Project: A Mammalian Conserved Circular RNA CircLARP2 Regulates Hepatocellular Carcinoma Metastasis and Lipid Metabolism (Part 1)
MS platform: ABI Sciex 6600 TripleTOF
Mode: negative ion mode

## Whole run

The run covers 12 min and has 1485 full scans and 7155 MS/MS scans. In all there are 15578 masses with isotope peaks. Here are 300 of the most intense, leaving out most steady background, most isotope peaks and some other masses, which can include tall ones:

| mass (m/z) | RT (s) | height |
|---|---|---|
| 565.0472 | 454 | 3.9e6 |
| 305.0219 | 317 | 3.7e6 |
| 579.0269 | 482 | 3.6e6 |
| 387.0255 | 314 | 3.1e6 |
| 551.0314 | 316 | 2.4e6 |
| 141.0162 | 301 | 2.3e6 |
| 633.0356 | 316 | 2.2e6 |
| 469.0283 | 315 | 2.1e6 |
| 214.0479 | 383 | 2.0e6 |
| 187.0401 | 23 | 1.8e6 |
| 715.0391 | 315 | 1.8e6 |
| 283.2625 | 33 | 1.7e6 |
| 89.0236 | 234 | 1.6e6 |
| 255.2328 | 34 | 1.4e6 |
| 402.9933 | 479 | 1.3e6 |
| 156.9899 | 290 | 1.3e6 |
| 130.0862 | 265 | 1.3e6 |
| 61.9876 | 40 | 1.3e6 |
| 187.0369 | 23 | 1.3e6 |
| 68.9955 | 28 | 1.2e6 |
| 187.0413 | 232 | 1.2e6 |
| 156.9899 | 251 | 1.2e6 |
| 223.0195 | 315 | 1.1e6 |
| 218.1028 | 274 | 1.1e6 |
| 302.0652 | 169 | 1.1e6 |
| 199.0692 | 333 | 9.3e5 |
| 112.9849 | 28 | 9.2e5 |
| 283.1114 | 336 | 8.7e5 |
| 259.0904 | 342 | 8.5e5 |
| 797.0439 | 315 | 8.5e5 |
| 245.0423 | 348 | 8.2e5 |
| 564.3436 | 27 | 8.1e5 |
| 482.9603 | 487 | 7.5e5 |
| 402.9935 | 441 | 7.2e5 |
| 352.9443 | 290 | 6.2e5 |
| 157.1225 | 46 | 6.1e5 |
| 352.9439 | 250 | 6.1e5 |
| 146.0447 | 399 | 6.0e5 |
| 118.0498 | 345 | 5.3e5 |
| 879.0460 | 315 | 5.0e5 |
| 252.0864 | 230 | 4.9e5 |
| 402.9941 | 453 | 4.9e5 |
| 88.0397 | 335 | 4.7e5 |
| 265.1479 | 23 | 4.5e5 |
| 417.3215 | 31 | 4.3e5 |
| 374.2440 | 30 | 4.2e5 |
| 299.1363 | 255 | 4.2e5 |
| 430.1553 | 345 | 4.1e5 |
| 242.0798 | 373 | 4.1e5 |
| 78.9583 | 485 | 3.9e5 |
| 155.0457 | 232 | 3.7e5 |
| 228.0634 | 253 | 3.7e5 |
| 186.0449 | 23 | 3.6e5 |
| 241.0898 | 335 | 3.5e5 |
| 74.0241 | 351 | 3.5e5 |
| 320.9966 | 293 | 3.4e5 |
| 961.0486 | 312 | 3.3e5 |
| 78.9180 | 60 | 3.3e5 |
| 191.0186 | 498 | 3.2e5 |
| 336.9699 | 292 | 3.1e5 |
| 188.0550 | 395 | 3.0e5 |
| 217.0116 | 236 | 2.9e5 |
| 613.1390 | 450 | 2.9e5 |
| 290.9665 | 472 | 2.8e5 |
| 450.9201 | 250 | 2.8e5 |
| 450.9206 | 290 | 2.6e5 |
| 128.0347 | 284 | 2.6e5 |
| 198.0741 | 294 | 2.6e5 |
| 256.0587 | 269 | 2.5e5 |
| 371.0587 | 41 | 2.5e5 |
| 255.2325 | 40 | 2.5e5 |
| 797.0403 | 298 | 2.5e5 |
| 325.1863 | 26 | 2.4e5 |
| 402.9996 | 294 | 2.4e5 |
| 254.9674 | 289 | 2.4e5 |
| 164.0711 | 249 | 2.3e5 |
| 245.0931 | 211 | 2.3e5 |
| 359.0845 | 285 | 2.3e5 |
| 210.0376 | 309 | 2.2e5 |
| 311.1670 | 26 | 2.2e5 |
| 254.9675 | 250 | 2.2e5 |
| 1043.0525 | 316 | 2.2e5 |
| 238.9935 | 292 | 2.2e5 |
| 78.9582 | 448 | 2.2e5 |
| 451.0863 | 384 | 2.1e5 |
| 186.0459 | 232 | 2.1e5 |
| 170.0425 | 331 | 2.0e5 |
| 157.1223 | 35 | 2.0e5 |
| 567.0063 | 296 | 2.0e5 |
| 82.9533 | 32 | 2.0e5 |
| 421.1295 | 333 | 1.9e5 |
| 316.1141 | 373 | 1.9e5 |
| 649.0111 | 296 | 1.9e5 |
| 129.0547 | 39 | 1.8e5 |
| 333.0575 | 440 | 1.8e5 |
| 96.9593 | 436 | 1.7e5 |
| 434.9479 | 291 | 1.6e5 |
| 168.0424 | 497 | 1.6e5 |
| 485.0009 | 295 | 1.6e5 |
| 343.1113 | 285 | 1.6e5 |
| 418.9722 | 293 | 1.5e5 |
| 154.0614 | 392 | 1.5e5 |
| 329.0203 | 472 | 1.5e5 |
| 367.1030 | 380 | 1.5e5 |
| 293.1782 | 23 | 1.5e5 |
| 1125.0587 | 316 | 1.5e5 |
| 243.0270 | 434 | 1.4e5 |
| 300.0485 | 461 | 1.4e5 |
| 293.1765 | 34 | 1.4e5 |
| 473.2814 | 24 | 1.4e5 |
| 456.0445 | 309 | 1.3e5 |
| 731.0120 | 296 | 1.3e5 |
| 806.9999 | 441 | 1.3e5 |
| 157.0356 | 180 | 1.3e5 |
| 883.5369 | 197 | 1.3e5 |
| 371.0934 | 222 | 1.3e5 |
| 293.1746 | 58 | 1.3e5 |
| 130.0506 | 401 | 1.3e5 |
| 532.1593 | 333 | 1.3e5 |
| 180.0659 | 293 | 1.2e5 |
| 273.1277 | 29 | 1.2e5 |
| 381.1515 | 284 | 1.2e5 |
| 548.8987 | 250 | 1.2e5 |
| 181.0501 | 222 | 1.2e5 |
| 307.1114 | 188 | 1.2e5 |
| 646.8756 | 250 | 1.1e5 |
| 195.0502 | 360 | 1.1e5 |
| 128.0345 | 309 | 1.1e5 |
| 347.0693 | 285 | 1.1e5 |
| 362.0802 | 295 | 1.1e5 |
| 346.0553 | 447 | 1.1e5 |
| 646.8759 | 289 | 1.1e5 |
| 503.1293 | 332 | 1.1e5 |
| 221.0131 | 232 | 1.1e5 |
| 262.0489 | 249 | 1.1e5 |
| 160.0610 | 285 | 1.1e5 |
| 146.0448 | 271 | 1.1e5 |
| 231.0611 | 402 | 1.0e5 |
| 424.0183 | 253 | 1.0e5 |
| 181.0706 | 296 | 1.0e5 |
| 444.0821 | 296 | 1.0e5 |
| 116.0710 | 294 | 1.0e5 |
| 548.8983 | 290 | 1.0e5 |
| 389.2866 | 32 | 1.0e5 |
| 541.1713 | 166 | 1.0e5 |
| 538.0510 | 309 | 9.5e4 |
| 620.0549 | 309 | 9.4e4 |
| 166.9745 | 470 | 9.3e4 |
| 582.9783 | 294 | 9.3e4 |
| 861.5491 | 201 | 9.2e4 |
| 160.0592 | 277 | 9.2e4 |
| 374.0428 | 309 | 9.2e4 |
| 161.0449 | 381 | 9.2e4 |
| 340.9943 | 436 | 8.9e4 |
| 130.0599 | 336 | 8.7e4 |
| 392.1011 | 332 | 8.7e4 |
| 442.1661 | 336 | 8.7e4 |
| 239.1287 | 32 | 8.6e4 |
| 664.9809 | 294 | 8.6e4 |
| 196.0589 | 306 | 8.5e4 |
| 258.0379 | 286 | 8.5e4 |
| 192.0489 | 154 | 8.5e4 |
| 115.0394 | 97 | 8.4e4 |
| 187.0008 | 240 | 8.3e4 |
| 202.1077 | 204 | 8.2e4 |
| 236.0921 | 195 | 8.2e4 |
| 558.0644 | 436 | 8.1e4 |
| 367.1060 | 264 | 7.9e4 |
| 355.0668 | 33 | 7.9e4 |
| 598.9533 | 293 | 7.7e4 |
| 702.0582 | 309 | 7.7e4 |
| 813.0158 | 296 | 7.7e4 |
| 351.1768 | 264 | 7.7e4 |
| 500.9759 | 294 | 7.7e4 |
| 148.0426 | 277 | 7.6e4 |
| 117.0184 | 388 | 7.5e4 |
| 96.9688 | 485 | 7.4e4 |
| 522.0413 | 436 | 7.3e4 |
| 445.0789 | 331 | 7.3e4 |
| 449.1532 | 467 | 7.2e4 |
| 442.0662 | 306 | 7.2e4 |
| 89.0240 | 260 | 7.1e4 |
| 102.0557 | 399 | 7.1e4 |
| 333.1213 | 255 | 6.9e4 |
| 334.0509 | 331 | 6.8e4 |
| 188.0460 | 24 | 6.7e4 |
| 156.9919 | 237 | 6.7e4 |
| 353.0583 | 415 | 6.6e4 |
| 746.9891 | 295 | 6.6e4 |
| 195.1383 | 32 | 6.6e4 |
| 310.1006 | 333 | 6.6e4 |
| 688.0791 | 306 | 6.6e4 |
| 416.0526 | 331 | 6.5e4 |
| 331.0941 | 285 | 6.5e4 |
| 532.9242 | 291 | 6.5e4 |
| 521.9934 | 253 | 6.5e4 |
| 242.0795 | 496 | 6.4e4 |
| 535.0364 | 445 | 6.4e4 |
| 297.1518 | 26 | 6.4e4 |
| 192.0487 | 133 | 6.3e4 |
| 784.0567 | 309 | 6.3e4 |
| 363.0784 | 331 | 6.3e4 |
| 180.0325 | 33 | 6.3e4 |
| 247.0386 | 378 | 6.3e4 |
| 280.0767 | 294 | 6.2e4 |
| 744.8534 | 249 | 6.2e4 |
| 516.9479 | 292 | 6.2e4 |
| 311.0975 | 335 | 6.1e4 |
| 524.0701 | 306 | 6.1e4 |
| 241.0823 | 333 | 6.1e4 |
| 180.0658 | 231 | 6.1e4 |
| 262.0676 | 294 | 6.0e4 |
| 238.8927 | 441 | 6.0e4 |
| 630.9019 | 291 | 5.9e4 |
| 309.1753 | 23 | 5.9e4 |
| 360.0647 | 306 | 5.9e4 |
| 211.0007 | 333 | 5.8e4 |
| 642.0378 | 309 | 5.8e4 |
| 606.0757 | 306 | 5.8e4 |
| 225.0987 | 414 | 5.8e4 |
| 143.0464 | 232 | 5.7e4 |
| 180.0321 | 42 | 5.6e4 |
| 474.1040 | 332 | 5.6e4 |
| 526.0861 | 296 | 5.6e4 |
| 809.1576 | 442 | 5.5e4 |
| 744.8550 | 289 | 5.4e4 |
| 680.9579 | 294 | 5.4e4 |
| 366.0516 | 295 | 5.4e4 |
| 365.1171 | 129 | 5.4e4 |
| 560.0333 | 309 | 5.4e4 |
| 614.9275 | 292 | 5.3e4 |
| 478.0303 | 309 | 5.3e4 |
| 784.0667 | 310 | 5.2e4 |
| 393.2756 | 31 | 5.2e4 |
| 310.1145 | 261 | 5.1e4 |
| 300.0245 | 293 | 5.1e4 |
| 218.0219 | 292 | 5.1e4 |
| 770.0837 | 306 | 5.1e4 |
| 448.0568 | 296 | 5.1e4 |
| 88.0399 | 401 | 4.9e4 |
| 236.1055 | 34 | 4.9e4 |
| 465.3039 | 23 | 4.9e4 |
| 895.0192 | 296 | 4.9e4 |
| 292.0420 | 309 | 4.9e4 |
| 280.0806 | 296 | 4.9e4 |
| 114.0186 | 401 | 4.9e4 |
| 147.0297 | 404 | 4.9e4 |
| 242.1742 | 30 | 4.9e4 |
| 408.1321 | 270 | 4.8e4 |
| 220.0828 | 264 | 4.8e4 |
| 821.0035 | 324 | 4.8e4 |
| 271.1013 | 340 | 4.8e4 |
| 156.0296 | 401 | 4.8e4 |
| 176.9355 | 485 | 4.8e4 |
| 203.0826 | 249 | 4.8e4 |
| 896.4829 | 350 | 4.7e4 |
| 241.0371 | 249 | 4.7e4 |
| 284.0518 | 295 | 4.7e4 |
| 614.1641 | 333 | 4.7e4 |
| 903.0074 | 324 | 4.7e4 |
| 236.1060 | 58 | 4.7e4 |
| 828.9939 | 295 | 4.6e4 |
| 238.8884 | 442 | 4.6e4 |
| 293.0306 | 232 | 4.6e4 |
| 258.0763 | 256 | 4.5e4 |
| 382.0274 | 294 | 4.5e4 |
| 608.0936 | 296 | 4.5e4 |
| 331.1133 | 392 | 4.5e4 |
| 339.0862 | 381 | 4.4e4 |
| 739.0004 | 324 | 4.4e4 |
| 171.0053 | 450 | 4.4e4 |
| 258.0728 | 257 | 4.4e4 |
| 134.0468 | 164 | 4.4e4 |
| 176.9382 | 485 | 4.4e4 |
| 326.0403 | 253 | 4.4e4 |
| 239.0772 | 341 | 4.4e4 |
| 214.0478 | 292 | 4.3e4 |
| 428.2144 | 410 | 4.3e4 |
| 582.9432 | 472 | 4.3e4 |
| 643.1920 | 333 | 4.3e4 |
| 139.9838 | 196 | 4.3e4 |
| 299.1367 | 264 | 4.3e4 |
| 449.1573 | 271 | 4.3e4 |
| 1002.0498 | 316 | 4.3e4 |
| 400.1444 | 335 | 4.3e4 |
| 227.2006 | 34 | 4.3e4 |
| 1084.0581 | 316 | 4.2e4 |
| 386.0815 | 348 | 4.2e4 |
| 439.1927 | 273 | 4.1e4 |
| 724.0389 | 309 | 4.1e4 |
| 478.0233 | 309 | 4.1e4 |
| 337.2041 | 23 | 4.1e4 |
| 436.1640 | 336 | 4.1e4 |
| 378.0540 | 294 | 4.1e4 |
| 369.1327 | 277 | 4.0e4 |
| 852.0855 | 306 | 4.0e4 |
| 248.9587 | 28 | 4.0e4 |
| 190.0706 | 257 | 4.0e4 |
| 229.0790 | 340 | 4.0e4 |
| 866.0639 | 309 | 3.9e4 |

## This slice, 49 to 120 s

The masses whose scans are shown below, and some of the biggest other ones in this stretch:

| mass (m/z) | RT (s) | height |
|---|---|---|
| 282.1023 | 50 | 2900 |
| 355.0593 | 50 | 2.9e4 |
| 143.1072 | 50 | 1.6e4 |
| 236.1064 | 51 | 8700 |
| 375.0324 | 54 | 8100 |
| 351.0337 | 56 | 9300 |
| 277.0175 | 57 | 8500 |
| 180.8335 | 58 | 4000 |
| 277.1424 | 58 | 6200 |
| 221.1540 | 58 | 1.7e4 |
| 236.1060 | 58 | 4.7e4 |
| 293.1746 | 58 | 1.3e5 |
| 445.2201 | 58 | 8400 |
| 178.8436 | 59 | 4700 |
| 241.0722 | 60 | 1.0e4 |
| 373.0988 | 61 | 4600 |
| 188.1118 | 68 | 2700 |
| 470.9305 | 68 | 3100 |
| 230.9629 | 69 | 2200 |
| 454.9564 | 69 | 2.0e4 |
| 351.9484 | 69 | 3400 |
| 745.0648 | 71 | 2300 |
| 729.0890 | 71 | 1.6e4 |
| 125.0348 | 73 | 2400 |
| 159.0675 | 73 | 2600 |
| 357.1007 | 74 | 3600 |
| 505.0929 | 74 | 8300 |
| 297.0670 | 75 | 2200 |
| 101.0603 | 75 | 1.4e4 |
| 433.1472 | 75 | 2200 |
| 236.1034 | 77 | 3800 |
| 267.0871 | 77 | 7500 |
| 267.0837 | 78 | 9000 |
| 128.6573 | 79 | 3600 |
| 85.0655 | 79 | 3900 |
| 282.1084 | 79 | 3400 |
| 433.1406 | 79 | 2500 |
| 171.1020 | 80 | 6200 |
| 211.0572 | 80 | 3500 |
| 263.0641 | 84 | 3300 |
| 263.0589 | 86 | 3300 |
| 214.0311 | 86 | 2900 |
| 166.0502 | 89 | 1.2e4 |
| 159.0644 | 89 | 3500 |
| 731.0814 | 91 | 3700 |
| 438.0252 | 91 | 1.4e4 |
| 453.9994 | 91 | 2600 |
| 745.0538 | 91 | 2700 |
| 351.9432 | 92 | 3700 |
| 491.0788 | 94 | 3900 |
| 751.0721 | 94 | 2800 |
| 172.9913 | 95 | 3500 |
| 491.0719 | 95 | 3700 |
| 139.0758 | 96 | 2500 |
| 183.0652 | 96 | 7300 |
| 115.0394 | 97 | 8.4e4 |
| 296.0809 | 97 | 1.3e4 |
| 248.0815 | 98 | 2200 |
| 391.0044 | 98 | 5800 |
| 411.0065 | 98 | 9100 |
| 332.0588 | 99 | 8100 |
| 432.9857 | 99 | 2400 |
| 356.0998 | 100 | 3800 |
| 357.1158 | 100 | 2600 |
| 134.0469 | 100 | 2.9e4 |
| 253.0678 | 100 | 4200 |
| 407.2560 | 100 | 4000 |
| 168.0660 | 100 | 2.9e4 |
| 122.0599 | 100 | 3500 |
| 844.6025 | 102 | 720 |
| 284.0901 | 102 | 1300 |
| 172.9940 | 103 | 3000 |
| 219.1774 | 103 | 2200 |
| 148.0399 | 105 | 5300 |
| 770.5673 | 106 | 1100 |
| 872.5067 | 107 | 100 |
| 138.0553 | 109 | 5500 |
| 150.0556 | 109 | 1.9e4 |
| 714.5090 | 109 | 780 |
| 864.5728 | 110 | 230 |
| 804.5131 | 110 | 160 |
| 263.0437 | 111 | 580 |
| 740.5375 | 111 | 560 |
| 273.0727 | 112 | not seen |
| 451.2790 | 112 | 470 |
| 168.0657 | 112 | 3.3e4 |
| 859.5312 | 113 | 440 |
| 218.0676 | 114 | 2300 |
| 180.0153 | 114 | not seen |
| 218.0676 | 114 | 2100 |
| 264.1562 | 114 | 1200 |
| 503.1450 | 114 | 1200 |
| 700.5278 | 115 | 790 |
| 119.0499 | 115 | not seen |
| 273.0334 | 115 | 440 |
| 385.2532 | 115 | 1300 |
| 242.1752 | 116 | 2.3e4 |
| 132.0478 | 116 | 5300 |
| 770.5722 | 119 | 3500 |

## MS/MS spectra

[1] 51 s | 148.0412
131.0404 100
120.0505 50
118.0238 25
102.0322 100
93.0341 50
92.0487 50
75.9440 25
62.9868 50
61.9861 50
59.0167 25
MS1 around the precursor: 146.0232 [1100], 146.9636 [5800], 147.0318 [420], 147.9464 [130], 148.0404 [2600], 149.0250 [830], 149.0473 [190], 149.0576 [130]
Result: Composition C8H6NO2-; not identified further. Some main peaks are unassigned, so the spectrum may be mixed.

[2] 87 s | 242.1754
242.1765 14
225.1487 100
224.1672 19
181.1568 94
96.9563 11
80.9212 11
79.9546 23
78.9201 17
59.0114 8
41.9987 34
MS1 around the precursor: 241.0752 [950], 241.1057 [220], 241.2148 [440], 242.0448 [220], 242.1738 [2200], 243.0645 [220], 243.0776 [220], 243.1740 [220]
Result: Ion C13H24NO3-, likely [M-H]- of C13H25NO3; structure open.

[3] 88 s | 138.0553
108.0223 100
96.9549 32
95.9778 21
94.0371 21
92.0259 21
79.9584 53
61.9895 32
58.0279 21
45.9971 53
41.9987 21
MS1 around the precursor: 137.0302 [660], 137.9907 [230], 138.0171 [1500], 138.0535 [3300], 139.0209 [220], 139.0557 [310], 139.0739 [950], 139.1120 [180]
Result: Composition C7H8NO2-; not identified further. Some main peaks are unassigned, so the spectrum may be mixed.

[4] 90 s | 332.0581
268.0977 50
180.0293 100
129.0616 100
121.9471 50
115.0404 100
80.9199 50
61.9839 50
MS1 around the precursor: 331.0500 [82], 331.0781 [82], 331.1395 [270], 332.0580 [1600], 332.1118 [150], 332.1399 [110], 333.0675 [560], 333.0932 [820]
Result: Likely 5'-methylthioadenosine, CSCC1OC(n2cnc3c(N)ncnc32)C(O)C1O or a close isomer (C11H15N5O3S, [M+Cl]-). This ion alone may not settle the call. (p = 0.73).
Peak formulas, by exact mass: 268.0977 = C11H15ClN5O- (loss of O2S) | 121.9471 = C2HClNOS- | 115.0404 = C5H7O3-

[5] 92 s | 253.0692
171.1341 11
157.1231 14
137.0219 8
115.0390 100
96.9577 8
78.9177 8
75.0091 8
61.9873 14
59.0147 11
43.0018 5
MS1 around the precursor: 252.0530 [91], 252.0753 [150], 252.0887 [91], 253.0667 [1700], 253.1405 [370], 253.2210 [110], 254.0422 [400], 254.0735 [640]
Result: Low-mass fragments fit 75.0091 C2H3O3-, 59.0147 C2H3O2-. Formula: undetermined. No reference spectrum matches.

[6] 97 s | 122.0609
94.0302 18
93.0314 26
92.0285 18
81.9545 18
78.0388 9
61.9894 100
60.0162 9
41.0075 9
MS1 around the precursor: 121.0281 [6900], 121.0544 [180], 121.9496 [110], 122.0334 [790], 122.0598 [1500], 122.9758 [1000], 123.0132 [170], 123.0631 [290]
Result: Best ion formula, uncertain: C7H8NO-. Some main peaks are unassigned, so the spectrum may be mixed.

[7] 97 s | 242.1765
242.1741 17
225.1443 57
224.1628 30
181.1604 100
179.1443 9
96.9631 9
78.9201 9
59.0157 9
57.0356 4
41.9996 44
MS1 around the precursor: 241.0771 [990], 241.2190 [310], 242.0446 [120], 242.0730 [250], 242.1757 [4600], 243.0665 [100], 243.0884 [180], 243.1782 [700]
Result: Ion C13H24NO3-, likely [M-H]- of C13H25NO3; structure open.

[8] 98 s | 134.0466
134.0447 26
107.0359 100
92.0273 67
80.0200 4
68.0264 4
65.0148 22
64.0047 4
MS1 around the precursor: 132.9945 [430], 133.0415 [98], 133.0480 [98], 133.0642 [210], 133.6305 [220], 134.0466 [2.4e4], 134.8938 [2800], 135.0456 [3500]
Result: [M-H]- of Adenine (C5H5N5); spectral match. Nc1ncnc2[nH]cnc12. Belongs to Organoheterocyclic compounds / Imidazopyrimidines.
Peak formulas, by exact mass: 107.0359 = C4H3N4- (loss of HCN) | 65.0148 = C3HN2- (loss of C2H3N3)

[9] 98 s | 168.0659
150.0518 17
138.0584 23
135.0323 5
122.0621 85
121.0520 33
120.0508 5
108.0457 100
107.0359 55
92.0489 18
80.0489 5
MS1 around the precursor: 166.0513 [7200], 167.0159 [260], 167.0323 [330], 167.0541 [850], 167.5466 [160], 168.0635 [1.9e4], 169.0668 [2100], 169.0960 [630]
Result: Best ion formula, uncertain: C8H10NO3-. This ion alone may not settle the call.

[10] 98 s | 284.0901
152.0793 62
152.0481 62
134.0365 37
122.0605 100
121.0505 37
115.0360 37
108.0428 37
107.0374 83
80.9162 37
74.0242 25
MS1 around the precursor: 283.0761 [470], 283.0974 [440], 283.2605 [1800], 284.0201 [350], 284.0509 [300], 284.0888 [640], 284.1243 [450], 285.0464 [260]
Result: Mass differences fit C5H8O4 to 152.0481. Low-mass fragments fit 74.0242 C2H4NO2-. Formula: undetermined. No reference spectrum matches. The spectrum may be mixed.

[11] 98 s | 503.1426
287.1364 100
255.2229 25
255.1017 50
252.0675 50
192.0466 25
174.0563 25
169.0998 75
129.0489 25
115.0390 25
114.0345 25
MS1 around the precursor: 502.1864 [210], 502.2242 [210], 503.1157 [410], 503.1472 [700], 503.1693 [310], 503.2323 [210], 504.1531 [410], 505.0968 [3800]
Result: Tentative formulas, best first: C20H28N2O11P-, score 0.26. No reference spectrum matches. The spectrum may be mixed.

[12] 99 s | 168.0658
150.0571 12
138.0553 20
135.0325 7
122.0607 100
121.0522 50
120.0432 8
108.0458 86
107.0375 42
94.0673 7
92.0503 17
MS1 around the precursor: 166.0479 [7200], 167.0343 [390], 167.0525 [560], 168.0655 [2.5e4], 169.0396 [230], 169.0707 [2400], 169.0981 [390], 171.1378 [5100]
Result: pyridoxine, C8H11NO3, [M-H]-, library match (level 2). SMILES Cc1ncc(CO)c(CO)c1O. Class: Organoheterocyclic compounds / Pyridines and derivatives.
Peak formulas, by exact mass: 138.0553 = C7H8NO2- (loss of CH2O) | 122.0607 = C7H8NO- (loss of CH2O2) | 121.0522 = C7H7NO-• | 108.0458 = C6H6NO- (loss of C2H4O2) | 107.0375 = C6H5NO-• | 92.0503 = C6H6N- (loss of C2H4O3)

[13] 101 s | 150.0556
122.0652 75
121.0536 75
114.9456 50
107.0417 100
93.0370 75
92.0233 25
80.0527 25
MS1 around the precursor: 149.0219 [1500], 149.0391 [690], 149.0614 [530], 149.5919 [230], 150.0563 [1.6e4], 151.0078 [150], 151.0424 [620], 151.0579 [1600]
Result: Elutes with scan 12, and the two masses fit one molecule, C8H11NO3, as [M-H]- there and [M-H-H2O]- here. So this ion is probably C8H8NO2-.

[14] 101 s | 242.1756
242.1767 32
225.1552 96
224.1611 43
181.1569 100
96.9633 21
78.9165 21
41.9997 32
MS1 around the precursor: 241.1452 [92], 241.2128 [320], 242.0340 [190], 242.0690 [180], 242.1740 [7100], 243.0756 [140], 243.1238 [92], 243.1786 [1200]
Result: Composition C13H24NO3-; not identified further. This scan alone may not settle the call. Some main peaks are unassigned, so the spectrum may be mixed.

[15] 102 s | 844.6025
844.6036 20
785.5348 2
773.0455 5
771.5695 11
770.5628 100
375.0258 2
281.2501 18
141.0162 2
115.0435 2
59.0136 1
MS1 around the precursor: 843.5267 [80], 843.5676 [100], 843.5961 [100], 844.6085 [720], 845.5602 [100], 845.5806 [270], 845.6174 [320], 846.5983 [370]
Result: Best ion formula, uncertain: C46H85NO10P-. The selected precursor is its M+2 isotope peak.

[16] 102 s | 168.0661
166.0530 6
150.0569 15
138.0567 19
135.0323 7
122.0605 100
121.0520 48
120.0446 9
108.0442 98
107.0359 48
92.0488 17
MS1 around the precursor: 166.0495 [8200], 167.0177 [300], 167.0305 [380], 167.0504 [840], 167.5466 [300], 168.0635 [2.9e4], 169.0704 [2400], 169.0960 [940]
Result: pyridoxine, C8H11NO3, [M-H]-, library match (level 2). SMILES Cc1ncc(CO)c(CO)c1O. Class: Organoheterocyclic compounds > Pyridines and derivatives.
Peak formulas, by exact mass: 138.0567 = C7H8NO2- (loss of CH2O) | 122.0605 = C7H8NO- (loss of CH2O2) | 121.0520 = C7H7NO-• | 120.0446 = C7H6NO- (loss of CH4O2) | 108.0442 = C6H6NO- (loss of C2H4O2)

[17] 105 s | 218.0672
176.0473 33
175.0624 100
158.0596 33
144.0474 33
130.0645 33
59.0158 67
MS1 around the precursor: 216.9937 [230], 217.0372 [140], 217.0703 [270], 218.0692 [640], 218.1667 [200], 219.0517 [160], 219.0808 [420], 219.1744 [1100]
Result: Best ion formula, uncertain: C9H8N5O2-. This scan alone may not settle the call. (p = 0.73).
Peak formulas, by exact mass: 176.0473 = C8H6N3O2- (loss of CH2N2) | 175.0624 = C8H7N4O- (loss of HNCO) | 158.0596 = C8H6N4-•

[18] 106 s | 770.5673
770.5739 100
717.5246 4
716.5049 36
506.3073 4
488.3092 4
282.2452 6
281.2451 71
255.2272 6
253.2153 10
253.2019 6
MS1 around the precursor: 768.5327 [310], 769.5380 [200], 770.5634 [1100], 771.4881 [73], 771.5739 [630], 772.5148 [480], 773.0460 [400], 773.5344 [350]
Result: Best ion formula, uncertain: C43H81NO8P-.

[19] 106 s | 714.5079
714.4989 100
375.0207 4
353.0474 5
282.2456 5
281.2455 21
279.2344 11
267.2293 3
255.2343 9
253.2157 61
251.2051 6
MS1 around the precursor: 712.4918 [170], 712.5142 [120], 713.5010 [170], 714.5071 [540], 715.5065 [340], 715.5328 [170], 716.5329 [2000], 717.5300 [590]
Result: phosphatidylethanolamine; PE 34:2; C39H74NO8P; [M-H]-.
Peak formulas, by exact mass: 714.4989 = precursor | 253.2157 = C16H29O2-

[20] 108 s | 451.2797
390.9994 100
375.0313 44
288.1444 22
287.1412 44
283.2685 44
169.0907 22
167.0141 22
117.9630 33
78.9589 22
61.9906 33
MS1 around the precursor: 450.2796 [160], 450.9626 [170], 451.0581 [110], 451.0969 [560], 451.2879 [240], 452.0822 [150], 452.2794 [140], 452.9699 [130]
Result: Best ion formula, uncertain: C22H44O7P-. This scan alone may not settle the call. Some main peaks are unassigned, so the spectrum may be mixed.

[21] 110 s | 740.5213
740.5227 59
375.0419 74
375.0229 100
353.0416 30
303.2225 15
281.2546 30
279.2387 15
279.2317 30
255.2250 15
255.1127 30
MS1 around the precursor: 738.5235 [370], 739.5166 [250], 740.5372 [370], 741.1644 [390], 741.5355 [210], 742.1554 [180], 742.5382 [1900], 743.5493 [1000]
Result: Best ion formula, uncertain: C41H75NO8P-.

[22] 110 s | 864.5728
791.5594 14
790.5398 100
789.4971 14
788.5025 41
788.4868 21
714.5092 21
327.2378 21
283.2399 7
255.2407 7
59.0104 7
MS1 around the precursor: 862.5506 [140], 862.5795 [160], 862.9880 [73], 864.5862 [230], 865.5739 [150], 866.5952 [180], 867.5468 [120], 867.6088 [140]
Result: Ion C48H83NO10P-, likely [M+CH3COO]- of C46H80NO8P; structure open. (p = 0.85). Class: Glycerophospholipids.
Peak formulas, by exact mass: 791.5594 = C46H80O8P- (loss of C2H3NO2) | 790.5398 = C45H77NO8P- (loss of C3H6O2) | 789.4971 = C44H72NO9P-• | 788.5025 = C45H73O9P-•

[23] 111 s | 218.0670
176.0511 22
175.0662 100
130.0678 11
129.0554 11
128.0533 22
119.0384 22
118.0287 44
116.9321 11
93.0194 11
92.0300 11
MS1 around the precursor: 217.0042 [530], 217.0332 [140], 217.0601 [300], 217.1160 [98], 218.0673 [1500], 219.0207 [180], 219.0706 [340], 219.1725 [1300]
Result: Best ion formula, uncertain: C9H8N5O2-. This scan alone may not settle the call. Some main peaks are unassigned, so the spectrum may be mixed.

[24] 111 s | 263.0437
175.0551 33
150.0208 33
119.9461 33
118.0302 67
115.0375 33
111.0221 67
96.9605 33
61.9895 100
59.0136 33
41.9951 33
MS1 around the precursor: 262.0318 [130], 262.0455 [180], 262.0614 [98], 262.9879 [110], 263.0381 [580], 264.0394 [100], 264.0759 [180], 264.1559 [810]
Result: Best ion formula, uncertain: C9H12ClN2O5-. This ion alone may not settle the call.

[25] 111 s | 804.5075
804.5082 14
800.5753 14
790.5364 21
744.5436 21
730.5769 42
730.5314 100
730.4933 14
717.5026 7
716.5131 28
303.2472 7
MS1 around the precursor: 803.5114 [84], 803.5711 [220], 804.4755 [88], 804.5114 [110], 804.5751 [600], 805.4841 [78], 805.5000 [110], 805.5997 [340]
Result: Best ion formula, uncertain: C41H75NO12P-. This ion alone may not settle the call. Some main peaks are unassigned, so the spectrum may be mixed. The spectrum may be mixed.

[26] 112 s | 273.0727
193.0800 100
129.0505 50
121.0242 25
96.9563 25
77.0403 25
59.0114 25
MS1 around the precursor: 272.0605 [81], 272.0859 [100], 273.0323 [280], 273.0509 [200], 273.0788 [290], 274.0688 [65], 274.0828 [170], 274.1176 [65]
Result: Composition C10H13N2O7-; not identified further. This ion alone may not settle the call. Some main peaks are unassigned, so the spectrum may be mixed.

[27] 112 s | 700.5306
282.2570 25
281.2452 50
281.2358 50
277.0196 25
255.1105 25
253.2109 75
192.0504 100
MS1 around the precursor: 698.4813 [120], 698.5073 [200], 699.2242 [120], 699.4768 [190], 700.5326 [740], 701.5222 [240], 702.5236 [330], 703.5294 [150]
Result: Best ion formula, uncertain: C39H75NO7P-.

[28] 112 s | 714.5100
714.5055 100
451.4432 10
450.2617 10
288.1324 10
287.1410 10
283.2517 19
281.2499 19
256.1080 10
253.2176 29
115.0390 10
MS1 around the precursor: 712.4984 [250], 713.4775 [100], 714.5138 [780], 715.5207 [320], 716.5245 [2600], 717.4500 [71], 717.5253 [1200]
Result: Ion C39H73NO8P-, likely [M-H]- of C39H74NO8P; structure open. (p = 0.87). Class: Glycerophospholipids.
Peak formulas, by exact mass: 714.5055 = precursor | 450.2617 = C21H41NO7P- | 287.1410 = C14H24O4P- | 281.2499 = C18H33O2- | 253.2176 = C16H29O2- | 115.0390 = C5H7O3-

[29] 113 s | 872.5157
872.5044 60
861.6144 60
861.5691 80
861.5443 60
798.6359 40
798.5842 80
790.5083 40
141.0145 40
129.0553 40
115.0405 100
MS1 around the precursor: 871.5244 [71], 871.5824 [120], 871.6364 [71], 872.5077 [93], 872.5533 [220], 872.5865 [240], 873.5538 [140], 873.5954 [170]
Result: Low-mass fragments fit 115.0405 C5H7O3-. Formula: undetermined. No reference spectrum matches. The spectrum may be mixed.

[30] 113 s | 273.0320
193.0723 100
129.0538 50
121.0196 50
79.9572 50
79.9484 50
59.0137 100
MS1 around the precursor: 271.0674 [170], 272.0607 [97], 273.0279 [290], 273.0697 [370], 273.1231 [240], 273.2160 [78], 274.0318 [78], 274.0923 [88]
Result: [M-H]- of C13H10N2O3S; best candidate, uncertain: Ensulizole, O=S(=O)(O)c1ccc2nc(-c3ccccc3)[nH]c2c1.

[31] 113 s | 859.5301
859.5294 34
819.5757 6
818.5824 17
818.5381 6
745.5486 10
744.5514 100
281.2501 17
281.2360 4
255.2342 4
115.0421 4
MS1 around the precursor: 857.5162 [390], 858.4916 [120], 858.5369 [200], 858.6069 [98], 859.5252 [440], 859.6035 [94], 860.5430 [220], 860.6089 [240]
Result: Best ion formula, uncertain: C45H80O13P-. Some main peaks are unassigned, so the spectrum may be mixed.

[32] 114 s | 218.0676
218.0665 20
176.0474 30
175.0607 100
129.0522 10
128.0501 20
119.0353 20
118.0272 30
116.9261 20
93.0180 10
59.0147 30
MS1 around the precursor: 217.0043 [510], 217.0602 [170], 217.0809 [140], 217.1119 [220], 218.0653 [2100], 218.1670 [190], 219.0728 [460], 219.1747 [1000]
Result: Best ion formula, uncertain: C9H8N5O2-. This scan alone may not settle the call. Some main peaks are unassigned, so the spectrum may be mixed.

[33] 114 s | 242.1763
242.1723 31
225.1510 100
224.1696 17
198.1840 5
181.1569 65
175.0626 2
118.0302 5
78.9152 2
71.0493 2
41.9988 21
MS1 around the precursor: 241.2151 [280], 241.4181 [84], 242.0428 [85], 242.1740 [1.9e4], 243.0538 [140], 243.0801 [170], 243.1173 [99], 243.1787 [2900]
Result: Composition C13H24NO3-; not identified further. This scan alone may not settle the call.

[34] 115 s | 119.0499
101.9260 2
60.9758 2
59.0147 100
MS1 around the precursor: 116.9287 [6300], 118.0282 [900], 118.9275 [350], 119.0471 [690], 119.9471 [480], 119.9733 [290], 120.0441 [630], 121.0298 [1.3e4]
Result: Best ion formula, uncertain: C8H7O-. Some main peaks are unassigned, so the spectrum may be mixed.

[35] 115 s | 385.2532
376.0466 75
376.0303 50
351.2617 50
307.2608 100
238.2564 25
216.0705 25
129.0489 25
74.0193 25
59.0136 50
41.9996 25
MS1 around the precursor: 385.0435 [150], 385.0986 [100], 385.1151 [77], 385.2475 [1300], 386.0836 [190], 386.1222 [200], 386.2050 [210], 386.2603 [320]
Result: Composition C20H37N2O3S-; not identified further. This scan alone may not settle the call. Some main peaks are unassigned, so the spectrum may be mixed.

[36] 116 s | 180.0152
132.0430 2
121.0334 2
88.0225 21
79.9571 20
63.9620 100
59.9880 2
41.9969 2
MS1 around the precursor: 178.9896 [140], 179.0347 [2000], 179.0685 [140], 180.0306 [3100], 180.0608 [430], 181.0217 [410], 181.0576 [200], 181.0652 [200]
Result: Tentative formulas, best first: C5H10NO2S2-, score 0.51. Top candidate: [M-H]- of C5H11NO2S2. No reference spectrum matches.

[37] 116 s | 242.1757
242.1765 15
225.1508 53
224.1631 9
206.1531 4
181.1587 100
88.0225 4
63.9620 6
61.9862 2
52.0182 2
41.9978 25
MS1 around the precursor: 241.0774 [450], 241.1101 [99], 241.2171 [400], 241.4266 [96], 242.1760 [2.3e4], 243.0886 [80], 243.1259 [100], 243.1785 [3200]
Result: Ion C13H24NO3-, likely [M-H]- of C13H25NO3; structure open. (p = 0.92). Class: Fatty Acyls. This scan alone may not settle the call.
Peak formulas, by exact mass: 242.1765 = precursor | 181.1587 = C12H21O- (loss of CH3NO2) | 41.9978 = CNO-
Structure candidates for C13H25NO3 [M-H]-, most likely first: 13-amino-13-oxotridecanoic acid, NC(=O)CCCCCCCCCCCC(=O)O (in silico), p=0.14 | other, p=0.86

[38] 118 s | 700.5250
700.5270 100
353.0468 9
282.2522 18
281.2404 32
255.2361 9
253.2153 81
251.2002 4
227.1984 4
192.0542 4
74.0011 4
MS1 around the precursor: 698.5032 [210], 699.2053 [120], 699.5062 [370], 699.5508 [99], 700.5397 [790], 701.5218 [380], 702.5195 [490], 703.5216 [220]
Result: Probably PE O-34:2, C39H76NO7P, as [M-H]-. This scan alone may not settle the call. (p = 0.75).
Peak formulas, by exact mass: 700.5270 = precursor | 253.2153 = C16H29O2- | 251.2002 = C16H27O2-

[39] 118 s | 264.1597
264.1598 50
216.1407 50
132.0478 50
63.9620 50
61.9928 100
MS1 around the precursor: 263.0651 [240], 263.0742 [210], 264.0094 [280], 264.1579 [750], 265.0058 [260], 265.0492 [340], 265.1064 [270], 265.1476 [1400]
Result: This mass peaks at the same time as that of scan 2, and together they fit one molecule, C13H25NO3, as [M-H]- there and [M+Na-2H]- here. Going by this scan only: Best ion formula, uncertain: C15H22NO3-.

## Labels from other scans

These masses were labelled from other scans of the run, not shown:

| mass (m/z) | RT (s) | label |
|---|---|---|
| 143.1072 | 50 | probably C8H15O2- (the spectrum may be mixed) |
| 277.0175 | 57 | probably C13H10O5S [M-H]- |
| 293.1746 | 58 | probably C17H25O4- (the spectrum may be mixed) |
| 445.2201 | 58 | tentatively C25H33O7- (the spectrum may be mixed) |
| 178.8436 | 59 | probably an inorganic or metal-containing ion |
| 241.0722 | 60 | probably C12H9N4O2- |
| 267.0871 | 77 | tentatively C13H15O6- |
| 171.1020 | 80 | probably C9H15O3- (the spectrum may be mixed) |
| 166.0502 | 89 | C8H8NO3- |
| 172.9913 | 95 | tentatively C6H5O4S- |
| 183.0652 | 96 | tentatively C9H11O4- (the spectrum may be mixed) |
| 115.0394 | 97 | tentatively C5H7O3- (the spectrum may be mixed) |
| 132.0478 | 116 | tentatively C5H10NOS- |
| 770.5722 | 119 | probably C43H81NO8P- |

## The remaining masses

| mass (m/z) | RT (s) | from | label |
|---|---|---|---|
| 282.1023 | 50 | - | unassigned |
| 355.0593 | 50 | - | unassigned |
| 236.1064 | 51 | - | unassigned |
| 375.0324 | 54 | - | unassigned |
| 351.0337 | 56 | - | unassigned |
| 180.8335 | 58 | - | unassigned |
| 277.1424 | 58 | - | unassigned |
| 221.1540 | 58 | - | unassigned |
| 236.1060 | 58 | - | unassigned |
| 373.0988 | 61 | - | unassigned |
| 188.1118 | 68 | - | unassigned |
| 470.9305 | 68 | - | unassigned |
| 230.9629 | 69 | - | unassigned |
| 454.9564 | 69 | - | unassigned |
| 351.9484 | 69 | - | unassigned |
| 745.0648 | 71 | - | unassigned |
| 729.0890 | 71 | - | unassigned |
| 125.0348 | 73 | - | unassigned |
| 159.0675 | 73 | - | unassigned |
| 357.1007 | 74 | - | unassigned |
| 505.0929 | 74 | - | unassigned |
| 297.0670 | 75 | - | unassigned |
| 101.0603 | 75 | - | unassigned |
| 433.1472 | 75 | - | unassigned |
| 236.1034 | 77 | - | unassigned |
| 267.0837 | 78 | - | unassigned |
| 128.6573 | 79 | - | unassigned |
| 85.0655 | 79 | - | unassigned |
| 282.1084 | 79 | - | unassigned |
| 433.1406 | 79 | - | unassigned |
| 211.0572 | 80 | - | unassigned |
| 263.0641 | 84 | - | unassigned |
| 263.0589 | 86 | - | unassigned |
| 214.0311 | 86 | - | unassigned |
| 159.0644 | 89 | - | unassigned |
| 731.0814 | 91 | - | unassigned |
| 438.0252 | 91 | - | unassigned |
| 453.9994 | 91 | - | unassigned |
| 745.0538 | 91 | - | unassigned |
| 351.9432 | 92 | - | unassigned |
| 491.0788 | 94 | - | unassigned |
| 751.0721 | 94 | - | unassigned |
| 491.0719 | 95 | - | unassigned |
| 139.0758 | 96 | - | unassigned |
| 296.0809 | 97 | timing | probably [M-H]- of the molecule that gives 332.0588 (likely 5'-methylthioadenosine or an isomer) |
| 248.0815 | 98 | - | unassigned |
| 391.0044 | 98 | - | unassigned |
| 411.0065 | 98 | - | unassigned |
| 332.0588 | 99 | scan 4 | likely 5'-methylthioadenosine or an isomer, C11H15N5O3S [M+Cl]- |
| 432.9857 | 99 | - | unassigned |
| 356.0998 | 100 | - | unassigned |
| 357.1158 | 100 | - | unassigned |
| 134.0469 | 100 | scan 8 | putatively Adenine, C5H5N5 [M-H]- |
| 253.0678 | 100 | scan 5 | unassigned |
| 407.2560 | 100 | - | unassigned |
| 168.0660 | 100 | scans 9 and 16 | putatively pyridoxine, C8H11NO3 [M-H]- |
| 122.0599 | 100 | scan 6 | tentatively C7H8NO- (the spectrum may be mixed) |
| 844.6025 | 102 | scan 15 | perhaps an isotope peak of C46H85NO10P- |
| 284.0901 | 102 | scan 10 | unassigned |
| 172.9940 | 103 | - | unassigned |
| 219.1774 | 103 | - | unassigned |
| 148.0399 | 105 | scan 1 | probably C8H6NO2- (the spectrum may be mixed) |
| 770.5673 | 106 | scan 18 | tentatively C43H81NO8P- |
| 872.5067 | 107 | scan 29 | unassigned |
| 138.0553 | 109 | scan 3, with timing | C7H8NO2-, probably an in-source fragment of the molecule that gives 168.0657 (putatively pyridoxine) |
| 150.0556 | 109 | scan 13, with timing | probably [M-H-H2O]- of the molecule that gives 168.0657 (putatively pyridoxine) |
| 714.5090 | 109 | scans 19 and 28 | PE 34:2, C39H74NO8P [M-H]- |
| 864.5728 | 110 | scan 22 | probably C46H80NO8P [M+CH3COO]- |
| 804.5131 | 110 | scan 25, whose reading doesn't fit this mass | unassigned |
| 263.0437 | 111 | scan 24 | tentatively C9H12ClN2O5- |
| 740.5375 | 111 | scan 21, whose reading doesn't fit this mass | unassigned |
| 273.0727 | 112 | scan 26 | probably C10H13N2O7- (the spectrum may be mixed) (not in the survey scan, so doubtful) |
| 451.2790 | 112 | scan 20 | tentatively C22H44O7P- (the spectrum may be mixed) |
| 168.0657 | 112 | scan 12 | putatively pyridoxine, C8H11NO3 [M-H]- |
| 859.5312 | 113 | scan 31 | tentatively C45H80O13P- (the spectrum may be mixed) |
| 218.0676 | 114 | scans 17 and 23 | tentatively C9H8N5O2- |
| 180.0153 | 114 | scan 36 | unassigned |
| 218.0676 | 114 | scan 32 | tentatively C9H8N5O2- (the spectrum may be mixed) |
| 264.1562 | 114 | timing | probably [M+Na-2H]- of the molecule that gives 242.1752 (C13H25NO3) |
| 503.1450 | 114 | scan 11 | unassigned |
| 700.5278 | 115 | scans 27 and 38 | likely PE O-34:2, C39H76NO7P [M-H]- |
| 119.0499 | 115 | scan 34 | tentatively C8H7O- (the spectrum may be mixed) (not in the survey scan, so doubtful) |
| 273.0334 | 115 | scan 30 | tentatively Ensulizole, C13H10N2O3S [M-H]-, usually a lab contaminant |
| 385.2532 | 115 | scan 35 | probably C20H37N2O3S- (the spectrum may be mixed) |
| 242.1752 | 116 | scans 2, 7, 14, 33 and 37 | probably C13H25NO3 [M-H]- |

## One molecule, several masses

- At 99 s, 2 masses probably come from one molecule, likely 5'-methylthioadenosine or an isomer (C11H15N5O3S): 332.0588 [M+Cl]- and 296.0809 [M-H]-.
- At 112 s, 3 masses probably come from one molecule, putatively pyridoxine (C8H11NO3): 168.0657 [M-H]-, 150.0556 [M-H-H2O]- and 138.0553 fragment.
- At 116 s, 2 masses probably come from one molecule, C13H25NO3: 242.1752 [M-H]- and 264.1562 [M+Na-2H]-.